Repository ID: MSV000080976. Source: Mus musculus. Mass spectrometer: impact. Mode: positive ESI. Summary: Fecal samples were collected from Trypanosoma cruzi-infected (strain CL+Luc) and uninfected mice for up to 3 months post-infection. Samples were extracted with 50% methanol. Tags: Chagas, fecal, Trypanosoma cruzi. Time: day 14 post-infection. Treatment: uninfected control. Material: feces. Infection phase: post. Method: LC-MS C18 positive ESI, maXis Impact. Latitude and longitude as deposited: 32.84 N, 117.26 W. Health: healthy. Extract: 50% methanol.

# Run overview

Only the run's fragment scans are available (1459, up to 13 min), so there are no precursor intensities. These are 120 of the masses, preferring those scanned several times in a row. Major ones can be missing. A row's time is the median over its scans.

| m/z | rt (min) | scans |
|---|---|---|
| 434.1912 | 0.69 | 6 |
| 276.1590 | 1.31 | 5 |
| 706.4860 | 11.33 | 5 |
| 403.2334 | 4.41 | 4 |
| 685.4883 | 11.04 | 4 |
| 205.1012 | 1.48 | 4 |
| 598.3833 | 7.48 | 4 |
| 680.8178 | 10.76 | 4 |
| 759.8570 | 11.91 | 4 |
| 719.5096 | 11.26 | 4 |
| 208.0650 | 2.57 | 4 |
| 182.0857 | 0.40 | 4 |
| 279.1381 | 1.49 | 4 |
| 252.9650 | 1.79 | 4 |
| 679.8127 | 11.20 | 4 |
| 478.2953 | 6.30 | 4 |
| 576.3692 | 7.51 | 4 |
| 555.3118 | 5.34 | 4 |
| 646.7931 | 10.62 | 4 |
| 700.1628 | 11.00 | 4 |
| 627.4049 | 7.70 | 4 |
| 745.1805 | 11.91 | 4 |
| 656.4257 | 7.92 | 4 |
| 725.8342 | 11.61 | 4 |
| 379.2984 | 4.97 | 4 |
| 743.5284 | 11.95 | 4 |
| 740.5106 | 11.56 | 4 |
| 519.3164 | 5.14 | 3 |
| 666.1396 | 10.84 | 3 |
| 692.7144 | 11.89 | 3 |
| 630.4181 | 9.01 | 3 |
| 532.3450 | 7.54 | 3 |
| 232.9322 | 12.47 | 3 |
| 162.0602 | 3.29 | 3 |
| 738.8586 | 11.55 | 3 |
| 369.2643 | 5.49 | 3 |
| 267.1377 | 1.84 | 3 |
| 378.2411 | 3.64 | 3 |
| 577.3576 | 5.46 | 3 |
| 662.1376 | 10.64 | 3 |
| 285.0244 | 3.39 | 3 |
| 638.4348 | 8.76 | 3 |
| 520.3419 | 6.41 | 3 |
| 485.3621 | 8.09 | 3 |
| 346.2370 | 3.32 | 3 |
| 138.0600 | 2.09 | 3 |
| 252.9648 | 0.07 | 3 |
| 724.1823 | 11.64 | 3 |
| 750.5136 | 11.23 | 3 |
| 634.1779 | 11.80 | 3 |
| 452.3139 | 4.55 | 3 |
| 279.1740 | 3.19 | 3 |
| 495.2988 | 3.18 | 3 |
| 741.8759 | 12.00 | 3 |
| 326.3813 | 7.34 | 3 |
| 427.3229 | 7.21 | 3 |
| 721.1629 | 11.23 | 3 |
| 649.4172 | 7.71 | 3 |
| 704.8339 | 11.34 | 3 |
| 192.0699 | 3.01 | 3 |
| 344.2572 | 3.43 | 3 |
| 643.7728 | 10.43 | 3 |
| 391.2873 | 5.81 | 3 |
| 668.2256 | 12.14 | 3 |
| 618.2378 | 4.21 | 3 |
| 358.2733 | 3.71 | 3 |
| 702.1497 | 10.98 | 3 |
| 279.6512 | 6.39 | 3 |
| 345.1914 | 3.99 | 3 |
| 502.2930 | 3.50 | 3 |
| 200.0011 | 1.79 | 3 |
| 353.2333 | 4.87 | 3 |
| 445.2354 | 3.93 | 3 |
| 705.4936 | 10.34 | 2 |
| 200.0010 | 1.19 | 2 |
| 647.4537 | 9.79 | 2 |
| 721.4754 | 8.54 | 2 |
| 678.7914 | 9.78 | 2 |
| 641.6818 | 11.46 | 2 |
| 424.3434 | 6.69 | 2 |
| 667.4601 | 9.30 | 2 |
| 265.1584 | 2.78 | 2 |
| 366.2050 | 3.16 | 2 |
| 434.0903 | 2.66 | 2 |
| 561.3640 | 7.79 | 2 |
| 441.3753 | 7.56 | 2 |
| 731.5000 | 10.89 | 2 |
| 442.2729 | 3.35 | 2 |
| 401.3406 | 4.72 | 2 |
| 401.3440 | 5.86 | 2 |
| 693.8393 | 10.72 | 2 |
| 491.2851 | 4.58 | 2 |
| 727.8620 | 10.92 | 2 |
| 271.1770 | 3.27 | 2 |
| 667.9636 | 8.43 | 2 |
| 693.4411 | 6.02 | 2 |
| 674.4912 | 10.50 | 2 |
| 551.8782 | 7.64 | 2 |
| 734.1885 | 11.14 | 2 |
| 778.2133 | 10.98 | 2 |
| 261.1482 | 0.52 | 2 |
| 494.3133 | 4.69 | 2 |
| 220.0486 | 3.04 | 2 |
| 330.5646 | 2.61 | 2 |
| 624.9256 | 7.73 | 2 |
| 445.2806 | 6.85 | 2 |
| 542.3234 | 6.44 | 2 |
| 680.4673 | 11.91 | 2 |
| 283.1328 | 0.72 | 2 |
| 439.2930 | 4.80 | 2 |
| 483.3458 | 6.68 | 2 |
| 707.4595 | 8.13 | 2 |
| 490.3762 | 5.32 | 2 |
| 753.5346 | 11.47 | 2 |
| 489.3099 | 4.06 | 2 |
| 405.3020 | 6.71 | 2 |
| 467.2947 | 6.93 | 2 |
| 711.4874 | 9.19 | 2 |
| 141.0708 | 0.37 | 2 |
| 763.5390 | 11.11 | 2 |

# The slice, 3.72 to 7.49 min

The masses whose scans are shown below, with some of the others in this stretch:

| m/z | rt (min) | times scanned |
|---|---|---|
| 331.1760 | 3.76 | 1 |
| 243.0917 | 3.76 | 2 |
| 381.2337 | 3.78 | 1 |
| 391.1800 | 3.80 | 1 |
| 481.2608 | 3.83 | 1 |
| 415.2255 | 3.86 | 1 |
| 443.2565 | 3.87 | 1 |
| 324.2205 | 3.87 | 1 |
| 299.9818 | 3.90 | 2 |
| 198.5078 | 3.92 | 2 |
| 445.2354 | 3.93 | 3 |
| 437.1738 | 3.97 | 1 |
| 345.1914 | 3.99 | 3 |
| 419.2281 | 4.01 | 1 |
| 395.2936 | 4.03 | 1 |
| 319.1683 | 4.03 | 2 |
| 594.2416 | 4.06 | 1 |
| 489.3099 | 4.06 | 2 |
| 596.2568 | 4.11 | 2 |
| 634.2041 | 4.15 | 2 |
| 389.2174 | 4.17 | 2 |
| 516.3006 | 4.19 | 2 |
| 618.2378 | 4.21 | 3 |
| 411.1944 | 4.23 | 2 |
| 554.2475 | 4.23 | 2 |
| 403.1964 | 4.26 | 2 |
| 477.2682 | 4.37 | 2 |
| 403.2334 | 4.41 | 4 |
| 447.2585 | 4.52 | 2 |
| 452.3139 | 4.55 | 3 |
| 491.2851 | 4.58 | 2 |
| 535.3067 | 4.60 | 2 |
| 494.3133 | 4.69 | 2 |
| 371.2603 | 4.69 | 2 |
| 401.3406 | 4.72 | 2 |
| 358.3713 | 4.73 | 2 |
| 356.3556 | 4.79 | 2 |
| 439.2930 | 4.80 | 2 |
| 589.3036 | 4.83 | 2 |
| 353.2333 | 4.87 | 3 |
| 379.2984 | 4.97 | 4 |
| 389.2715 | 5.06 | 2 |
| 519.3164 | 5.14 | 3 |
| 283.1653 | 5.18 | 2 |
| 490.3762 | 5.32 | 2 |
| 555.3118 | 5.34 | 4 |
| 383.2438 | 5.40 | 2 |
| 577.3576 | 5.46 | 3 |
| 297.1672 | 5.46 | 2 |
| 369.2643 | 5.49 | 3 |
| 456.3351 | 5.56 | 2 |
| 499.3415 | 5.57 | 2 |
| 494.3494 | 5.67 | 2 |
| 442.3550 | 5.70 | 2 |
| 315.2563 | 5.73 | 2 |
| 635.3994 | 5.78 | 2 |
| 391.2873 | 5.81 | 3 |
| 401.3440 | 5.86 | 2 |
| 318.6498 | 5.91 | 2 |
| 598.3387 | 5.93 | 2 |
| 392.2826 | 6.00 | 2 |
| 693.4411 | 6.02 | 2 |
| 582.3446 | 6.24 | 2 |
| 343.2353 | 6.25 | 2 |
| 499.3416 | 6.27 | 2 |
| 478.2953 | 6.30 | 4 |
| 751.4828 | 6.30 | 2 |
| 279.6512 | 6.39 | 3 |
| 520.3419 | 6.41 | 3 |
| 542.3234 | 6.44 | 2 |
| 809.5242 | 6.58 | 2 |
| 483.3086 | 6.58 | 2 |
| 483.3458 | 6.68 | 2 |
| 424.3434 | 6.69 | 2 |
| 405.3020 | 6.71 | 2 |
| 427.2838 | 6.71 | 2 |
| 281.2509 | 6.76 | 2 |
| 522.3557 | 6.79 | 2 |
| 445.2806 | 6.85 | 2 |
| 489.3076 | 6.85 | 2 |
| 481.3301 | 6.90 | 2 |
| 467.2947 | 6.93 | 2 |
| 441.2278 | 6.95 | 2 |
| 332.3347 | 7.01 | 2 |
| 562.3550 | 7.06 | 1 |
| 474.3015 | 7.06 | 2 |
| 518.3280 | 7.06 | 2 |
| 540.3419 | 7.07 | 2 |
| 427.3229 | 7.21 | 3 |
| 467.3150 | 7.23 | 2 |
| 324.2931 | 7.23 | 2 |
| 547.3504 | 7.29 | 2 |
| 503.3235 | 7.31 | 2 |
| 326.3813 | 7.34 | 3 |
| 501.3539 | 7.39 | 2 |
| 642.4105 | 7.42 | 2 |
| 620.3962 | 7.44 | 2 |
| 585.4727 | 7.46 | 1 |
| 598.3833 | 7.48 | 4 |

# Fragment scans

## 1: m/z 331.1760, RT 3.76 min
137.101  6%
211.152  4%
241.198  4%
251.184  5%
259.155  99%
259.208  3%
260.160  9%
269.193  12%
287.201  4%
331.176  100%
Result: Tentative formulas, best first: C20H27O2S+, score 0.23. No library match.

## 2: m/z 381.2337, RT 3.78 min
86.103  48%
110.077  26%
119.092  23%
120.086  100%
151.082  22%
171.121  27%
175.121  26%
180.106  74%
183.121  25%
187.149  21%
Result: No confident formula. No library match.

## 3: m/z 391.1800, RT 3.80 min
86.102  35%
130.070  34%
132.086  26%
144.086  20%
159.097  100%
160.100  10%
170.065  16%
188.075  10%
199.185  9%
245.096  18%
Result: [M+H]+ of C22H22N4O3; probably H-trp-trp-oh, NC(Cc1c[nH]c2ccccc12)C(=O)NC(Cc1c[nH]c2ccccc12)C(=O)O or a near isomer. Much of the strong signal is not assigned to this ion.

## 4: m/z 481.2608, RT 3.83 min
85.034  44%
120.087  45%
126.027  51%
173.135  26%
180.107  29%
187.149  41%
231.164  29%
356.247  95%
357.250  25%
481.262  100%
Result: Likely formula C21H40N2O8S ([M+H]+, ion C21H41N2O8S+). Confidence 0.88. Class: Fatty Acyls. A better scan would help confirm this.
Peaks: 173.135: C13H17+; 180.107: C7H18NO2S+; 187.149: C14H19+; 356.247: C19H34NO5+; 481.262: C21H41N2O8S+ (precursor)
Ranked candidates for C21H40N2O8S [M+H]+: C[N+](C)(C)CC(CC(=O)[O-])OC(=O)CCCCCCCCCCC(=O)NCCS(=O)(=O)O (in silico), p=0.18; something else, p=0.82

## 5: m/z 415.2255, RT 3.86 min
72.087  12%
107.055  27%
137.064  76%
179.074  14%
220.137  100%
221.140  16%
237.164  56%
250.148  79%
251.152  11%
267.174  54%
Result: The ion is C23H31N2O5+. A better scan would help confirm this. Much of the strong signal is not assigned to this ion.

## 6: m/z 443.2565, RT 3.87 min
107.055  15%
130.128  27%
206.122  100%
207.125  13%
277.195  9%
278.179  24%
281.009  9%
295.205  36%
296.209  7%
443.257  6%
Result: Best ion formula, uncertain: C25H35N2O5+. A better scan would help confirm this. Much of the strong signal is not assigned to this ion.

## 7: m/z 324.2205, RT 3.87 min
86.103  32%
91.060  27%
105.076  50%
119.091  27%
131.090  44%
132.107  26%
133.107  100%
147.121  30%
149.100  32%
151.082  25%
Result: Best ion formula, uncertain: C18H30NO4+. Much of the strong signal is not assigned to this ion.

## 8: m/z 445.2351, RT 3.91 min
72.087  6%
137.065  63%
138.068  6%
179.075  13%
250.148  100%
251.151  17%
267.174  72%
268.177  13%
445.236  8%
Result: Tentatively JBIR-94, COc1cc(CCC(=O)NCCCCNC(=O)CCc2ccc(O)c(OC)c2)ccc1O (C24H32N2O6, [M+H]+). Confidence 0.67. Class: Phenols.
Ranked candidates for C24H32N2O6 [M+H]+: JBIR-94, COc1cc(CCC(=O)NCCCCNC(=O)CCc2ccc(O)c(OC)c2)ccc1O, p=0.67; something else, p=0.33

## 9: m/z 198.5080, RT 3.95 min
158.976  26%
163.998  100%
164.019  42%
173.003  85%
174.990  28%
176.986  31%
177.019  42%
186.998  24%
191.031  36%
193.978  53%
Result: Reads as inorganic or metal-containing ion. A better scan would help confirm this. Confidence 0.70.

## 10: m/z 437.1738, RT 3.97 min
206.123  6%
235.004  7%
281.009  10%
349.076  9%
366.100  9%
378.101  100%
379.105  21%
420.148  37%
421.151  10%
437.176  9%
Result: Precursor loses NH3 to 420.148, C3H9N to 378.101. Tentative formulas, best first: C24H25N2O6+, score 0.56. If C24H25N2O6+: fragment formulas: 420.148 C24H22NO6+, 378.101 C21H16NO6+, 366.100 C20H16NO6+, 349.076 C20H13O6+. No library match.

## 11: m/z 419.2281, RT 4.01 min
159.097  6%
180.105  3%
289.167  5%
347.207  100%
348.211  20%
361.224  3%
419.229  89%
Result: Likely formula C18H36O9 ([M+Na]+, ion C18H36NaO9+). Confidence 0.87.
Peaks: 289.167: C14H25O6+; 419.229: C18H36NaO9+ (precursor)
Ranked candidates for C18H36O9 [M+Na]+: CCCOCCOCCOCCOCCOCCOCCOCCC(=O)O, p=0.06; O=C(O)CCOCCCOCCCOCCCOCCCOCC(O)CO (in silico), p=0.04; CC(C)OCCOCCOCCOCCOCCOCCOCCC(=O)O, p=0.04; COCCOCCOCCOCCOCCCOCCCOCCC(=O)O (in silico), p=0.03; something else, p=0.83

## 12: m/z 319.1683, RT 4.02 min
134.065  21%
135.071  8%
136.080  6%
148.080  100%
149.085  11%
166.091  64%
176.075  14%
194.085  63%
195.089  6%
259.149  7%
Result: Best ion formula, uncertain: C17H23N2O4+. A better scan would help confirm this. Much of the strong signal is not assigned to this ion.

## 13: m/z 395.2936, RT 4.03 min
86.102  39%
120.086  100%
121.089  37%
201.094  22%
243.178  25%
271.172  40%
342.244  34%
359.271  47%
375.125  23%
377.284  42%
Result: Likely formula C22H38N2O4 ([M+H]+, ion C22H39N2O4+). Much of the strong signal is not assigned to this ion.

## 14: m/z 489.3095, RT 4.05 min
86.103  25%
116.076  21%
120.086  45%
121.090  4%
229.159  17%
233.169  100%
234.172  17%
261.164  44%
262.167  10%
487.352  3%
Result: Likely formula C26H40N4O5 ([M+H]+, ion C26H41N4O5+). Much of the strong signal is not assigned to this ion.

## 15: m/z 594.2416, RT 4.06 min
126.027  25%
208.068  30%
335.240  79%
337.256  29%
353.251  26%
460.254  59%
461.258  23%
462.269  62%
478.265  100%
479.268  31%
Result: Best ion formula, uncertain: C26H44NO10S2+. Confidence 0.64. Class: Steroids and steroid derivatives.

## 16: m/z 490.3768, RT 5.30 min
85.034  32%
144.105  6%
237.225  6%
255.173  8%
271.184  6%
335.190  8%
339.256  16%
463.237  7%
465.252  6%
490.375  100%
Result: Best ion formula, uncertain: C26H52NO7+. The call may need more than this one scan.

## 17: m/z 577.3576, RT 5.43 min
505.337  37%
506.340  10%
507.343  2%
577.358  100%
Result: Likely formula C27H54O11 ([M+Na]+, ion C27H54NaO11+). Confidence 0.85. Class: Organooxygen compounds. Another ion of the same compound would help confirm this.

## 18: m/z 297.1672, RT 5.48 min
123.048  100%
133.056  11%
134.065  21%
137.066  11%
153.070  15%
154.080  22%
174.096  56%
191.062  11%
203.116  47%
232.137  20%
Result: Best ion formula, uncertain: C14H26NaO5+. The call may need more than this one scan. Much of the strong signal is not assigned to this ion.

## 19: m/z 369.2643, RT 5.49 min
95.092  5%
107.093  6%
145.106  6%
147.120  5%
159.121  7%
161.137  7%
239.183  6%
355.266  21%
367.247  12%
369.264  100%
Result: Best ion formula, uncertain: C21H37O5+. Another ion of the same compound would help confirm this.

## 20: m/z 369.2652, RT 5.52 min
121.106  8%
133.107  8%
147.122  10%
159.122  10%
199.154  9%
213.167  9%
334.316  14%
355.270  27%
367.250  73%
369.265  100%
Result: The ion is C21H37O5+. Another ion of the same compound would help confirm this.

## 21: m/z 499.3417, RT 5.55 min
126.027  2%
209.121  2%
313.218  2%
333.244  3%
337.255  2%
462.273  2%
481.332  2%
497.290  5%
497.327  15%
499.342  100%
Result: Best ion formula, uncertain: C29H48NaO5+. A better scan would help confirm this.

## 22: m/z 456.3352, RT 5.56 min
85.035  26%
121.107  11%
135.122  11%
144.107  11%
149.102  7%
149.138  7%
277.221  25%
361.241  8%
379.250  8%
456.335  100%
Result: Best ion formula, uncertain: C25H46NO6+.

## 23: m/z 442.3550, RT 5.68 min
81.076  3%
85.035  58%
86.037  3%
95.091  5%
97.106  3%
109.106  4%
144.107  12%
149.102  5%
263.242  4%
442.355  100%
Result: Best ion formula, uncertain: C25H48NO5+.

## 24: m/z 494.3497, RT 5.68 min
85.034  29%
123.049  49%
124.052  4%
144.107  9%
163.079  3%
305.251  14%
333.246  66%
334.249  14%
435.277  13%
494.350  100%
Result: Best ion formula, uncertain: C28H48NO6+. A better scan would help confirm this.

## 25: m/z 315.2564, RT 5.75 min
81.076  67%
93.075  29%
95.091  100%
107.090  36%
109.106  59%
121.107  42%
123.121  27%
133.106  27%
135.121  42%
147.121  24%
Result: Likely formula C18H34O4 ([M+H]+, ion C18H35O4+). Much of the strong signal is not assigned to this ion.

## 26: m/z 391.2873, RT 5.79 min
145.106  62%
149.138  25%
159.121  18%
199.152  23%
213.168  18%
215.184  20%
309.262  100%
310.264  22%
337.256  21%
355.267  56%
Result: The ion is C24H39O4+. A better scan would help confirm this. Much of the strong signal is not assigned to this ion.

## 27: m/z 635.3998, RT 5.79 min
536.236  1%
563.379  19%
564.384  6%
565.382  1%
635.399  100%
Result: Likely formula C30H60O12 ([M+Na]+, ion C30H60NaO12+). Another ion of the same compound would help confirm this. Confidence 0.78.

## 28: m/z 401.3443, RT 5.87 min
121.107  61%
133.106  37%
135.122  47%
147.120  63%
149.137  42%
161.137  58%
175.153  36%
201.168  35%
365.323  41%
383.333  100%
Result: The ion is C27H45O2+. Much of the strong signal is not assigned to this ion.

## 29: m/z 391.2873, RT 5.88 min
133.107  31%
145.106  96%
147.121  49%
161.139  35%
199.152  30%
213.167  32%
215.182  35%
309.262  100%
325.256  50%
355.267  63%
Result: The ion is C24H39O4+. Much of the strong signal is not assigned to this ion.

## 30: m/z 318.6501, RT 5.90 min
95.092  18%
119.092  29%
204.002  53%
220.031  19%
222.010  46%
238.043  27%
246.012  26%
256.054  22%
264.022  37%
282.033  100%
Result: No confident formula. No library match.

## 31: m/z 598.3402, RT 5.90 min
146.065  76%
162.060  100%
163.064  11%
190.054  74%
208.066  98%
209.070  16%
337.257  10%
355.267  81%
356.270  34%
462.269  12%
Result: Tentative formulas, best first: C31H52NO8S+, score 0.10. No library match.

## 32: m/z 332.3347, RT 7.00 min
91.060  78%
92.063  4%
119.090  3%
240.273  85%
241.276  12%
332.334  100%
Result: Best ion formula, uncertain: C23H42N+. A better scan would help confirm this. Much of the strong signal is not assigned to this ion.

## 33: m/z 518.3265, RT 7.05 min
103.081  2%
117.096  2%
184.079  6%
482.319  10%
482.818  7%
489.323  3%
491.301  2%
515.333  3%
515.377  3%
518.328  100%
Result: Best ion formula, uncertain: C26H49NO7P+. A better scan would help confirm this.

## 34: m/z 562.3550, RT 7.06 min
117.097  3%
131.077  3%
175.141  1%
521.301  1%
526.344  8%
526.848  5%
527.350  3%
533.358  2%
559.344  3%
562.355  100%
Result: No confident formula. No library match.

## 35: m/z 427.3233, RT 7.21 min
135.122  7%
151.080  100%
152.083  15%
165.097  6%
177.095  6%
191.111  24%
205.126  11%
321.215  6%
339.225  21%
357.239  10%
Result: Best ion formula, uncertain: C28H43O3+. Much of the strong signal is not assigned to this ion.

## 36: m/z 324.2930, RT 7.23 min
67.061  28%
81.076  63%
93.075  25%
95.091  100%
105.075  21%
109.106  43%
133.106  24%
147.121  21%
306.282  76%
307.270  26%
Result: Best ion formula, uncertain: C20H38NO2+. A better scan would help confirm this. Much of the strong signal is not assigned to this ion.

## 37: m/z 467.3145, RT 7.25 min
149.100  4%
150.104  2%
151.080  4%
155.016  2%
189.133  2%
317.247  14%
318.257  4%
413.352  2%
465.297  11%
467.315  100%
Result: Best ion formula, uncertain: C28H44NaO4+. A better scan would help confirm this.

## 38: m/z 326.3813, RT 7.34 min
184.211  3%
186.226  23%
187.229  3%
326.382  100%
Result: The ion is C22H48N+. A better scan would help confirm this.

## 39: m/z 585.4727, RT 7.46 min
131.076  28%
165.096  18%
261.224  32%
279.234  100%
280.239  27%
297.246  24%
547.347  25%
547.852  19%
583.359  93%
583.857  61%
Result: Best ion formula, uncertain: C34H65O7+. A better scan would help confirm this.

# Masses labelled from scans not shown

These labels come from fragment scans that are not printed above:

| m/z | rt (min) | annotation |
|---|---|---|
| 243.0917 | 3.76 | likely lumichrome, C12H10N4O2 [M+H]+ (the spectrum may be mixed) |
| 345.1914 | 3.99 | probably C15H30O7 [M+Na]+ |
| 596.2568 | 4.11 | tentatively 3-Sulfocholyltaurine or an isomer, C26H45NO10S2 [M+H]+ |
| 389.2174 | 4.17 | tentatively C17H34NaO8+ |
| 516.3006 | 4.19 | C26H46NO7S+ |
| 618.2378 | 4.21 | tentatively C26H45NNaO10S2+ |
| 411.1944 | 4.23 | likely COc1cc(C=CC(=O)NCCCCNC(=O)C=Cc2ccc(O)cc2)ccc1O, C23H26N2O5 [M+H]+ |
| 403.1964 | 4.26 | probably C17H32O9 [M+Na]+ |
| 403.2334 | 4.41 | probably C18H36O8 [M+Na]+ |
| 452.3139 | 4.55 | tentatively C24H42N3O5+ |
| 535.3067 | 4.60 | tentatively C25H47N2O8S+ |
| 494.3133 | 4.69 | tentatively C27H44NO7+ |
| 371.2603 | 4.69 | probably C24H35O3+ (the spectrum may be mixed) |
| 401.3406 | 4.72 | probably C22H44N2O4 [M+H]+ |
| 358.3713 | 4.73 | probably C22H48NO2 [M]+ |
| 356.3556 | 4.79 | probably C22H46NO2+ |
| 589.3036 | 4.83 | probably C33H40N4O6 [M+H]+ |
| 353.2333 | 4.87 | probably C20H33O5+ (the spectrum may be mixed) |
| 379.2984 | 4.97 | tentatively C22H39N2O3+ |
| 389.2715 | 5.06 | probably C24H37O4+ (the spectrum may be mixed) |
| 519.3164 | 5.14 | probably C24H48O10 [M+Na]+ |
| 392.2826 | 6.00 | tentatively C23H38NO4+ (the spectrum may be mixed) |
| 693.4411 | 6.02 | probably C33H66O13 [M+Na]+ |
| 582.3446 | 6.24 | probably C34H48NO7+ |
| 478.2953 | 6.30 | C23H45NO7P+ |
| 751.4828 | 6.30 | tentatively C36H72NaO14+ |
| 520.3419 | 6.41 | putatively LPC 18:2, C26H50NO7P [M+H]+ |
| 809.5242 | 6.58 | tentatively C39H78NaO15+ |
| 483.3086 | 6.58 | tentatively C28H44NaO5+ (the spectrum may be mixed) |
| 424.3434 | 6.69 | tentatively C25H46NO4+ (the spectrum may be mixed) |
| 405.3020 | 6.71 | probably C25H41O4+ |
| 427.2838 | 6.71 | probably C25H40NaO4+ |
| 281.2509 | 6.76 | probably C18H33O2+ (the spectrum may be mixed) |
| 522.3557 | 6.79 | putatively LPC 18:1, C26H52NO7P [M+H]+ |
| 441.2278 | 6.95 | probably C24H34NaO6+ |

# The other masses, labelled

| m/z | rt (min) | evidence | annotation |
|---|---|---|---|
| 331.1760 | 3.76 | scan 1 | unassigned |
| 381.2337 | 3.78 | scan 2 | unassigned |
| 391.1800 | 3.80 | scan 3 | likely H-trp-trp-oh or an isomer, C22H22N4O3 [M+H]+ (the spectrum may be mixed) |
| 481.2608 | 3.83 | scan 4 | probably C21H40N2O8S [M+H]+ |
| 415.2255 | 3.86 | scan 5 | probably C23H31N2O5+ (the spectrum may be mixed) |
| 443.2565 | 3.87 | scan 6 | tentatively C25H35N2O5+ (the spectrum may be mixed) |
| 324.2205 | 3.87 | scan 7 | tentatively C18H30NO4+ (the spectrum may be mixed) |
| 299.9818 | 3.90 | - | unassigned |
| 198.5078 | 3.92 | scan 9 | probably an inorganic or metal-containing ion |
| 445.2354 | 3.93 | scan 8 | tentatively JBIR-94, C24H32N2O6 [M+H]+ |
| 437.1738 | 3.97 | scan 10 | unassigned |
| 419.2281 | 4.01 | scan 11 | probably C18H36O9 [M+Na]+ |
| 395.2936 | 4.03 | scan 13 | probably C22H38N2O4 [M+H]+ (the spectrum may be mixed) |
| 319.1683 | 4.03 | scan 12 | tentatively C17H23N2O4+ (the spectrum may be mixed) |
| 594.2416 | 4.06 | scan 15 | tentatively C26H44NO10S2+ |
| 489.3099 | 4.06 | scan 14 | probably C26H40N4O5 [M+H]+ (the spectrum may be mixed) |
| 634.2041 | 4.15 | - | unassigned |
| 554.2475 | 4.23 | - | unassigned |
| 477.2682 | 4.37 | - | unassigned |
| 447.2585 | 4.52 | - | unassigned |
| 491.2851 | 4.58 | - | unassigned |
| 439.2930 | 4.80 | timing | probably [M+K]+ of the molecule that gives 401.3406 (C22H44N2O4) |
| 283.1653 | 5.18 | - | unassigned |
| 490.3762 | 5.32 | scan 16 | tentatively C26H52NO7+ |
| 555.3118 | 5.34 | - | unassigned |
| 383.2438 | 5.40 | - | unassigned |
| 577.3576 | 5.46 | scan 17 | probably C27H54O11 [M+Na]+ |
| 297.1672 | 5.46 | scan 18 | tentatively C14H26NaO5+ (the spectrum may be mixed) |
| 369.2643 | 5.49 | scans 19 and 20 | tentatively C21H37O5+ |
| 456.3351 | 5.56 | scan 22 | tentatively C25H46NO6+ |
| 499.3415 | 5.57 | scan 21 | tentatively C29H48NaO5+ |
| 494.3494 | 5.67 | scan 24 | tentatively C28H48NO6+ |
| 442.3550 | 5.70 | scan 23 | tentatively C25H48NO5+ |
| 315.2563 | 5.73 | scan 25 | probably C18H34O4 [M+H]+ (the spectrum may be mixed) |
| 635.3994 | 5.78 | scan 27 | probably C30H60O12 [M+Na]+ |
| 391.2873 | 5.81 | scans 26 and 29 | probably C24H39O4+ (the spectrum may be mixed) |
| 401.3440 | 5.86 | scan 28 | probably C27H45O2+ (the spectrum may be mixed) |
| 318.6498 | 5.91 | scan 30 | unassigned |
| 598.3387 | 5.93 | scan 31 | unassigned |
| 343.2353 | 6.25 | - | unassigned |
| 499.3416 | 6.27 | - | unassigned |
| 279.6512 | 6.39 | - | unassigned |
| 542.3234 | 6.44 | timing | probably [M+Na]+ of the molecule that gives 520.3419 (putatively LPC 18:2) |
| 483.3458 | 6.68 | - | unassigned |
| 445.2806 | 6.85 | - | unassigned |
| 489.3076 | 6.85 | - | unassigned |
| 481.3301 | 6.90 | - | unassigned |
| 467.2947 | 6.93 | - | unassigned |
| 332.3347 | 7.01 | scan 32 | tentatively C23H42N+ (the spectrum may be mixed) |
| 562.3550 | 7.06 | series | likely an ethoxylated polymer, in a series with steps of C2H4O |
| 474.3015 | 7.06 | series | likely an ethoxylated polymer, in a series with steps of C2H4O |
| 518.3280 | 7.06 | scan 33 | tentatively C26H49NO7P+, in a PEG-type series, so probably a contaminant |
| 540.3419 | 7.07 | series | likely an ethoxylated polymer, in a series with steps of C2H4O |
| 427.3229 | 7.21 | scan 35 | tentatively C28H43O3+ (the spectrum may be mixed) |
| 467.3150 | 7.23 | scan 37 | tentatively C28H44NaO4+ |
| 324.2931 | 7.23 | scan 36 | tentatively C20H38NO2+ (the spectrum may be mixed) |
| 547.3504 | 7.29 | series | likely an ethoxylated polymer, in a series with steps of C2H4O |
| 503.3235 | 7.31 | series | likely an ethoxylated polymer, in a series with steps of C2H4O |
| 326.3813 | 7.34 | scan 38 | probably C22H48N+ |
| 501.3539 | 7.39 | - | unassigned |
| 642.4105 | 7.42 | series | likely an ethoxylated polymer, in a series with steps of C2H4O |
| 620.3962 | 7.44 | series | likely an ethoxylated polymer, in a series with steps of C2H4O |
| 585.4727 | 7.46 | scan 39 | tentatively C34H65O7+ |
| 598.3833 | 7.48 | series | likely an ethoxylated polymer, in a series with steps of C2H4O |

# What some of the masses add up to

- At 4.72 min, 2 masses probably come from one molecule, C22H44N2O4: 401.3406 [M+H]+ and 439.2930 [M+K]+.
- At 6.41 min, 2 masses probably come from one molecule, putatively LPC 18:2 (C26H50NO7P): 520.3419 [M+H]+ and 542.3234 [M+Na]+.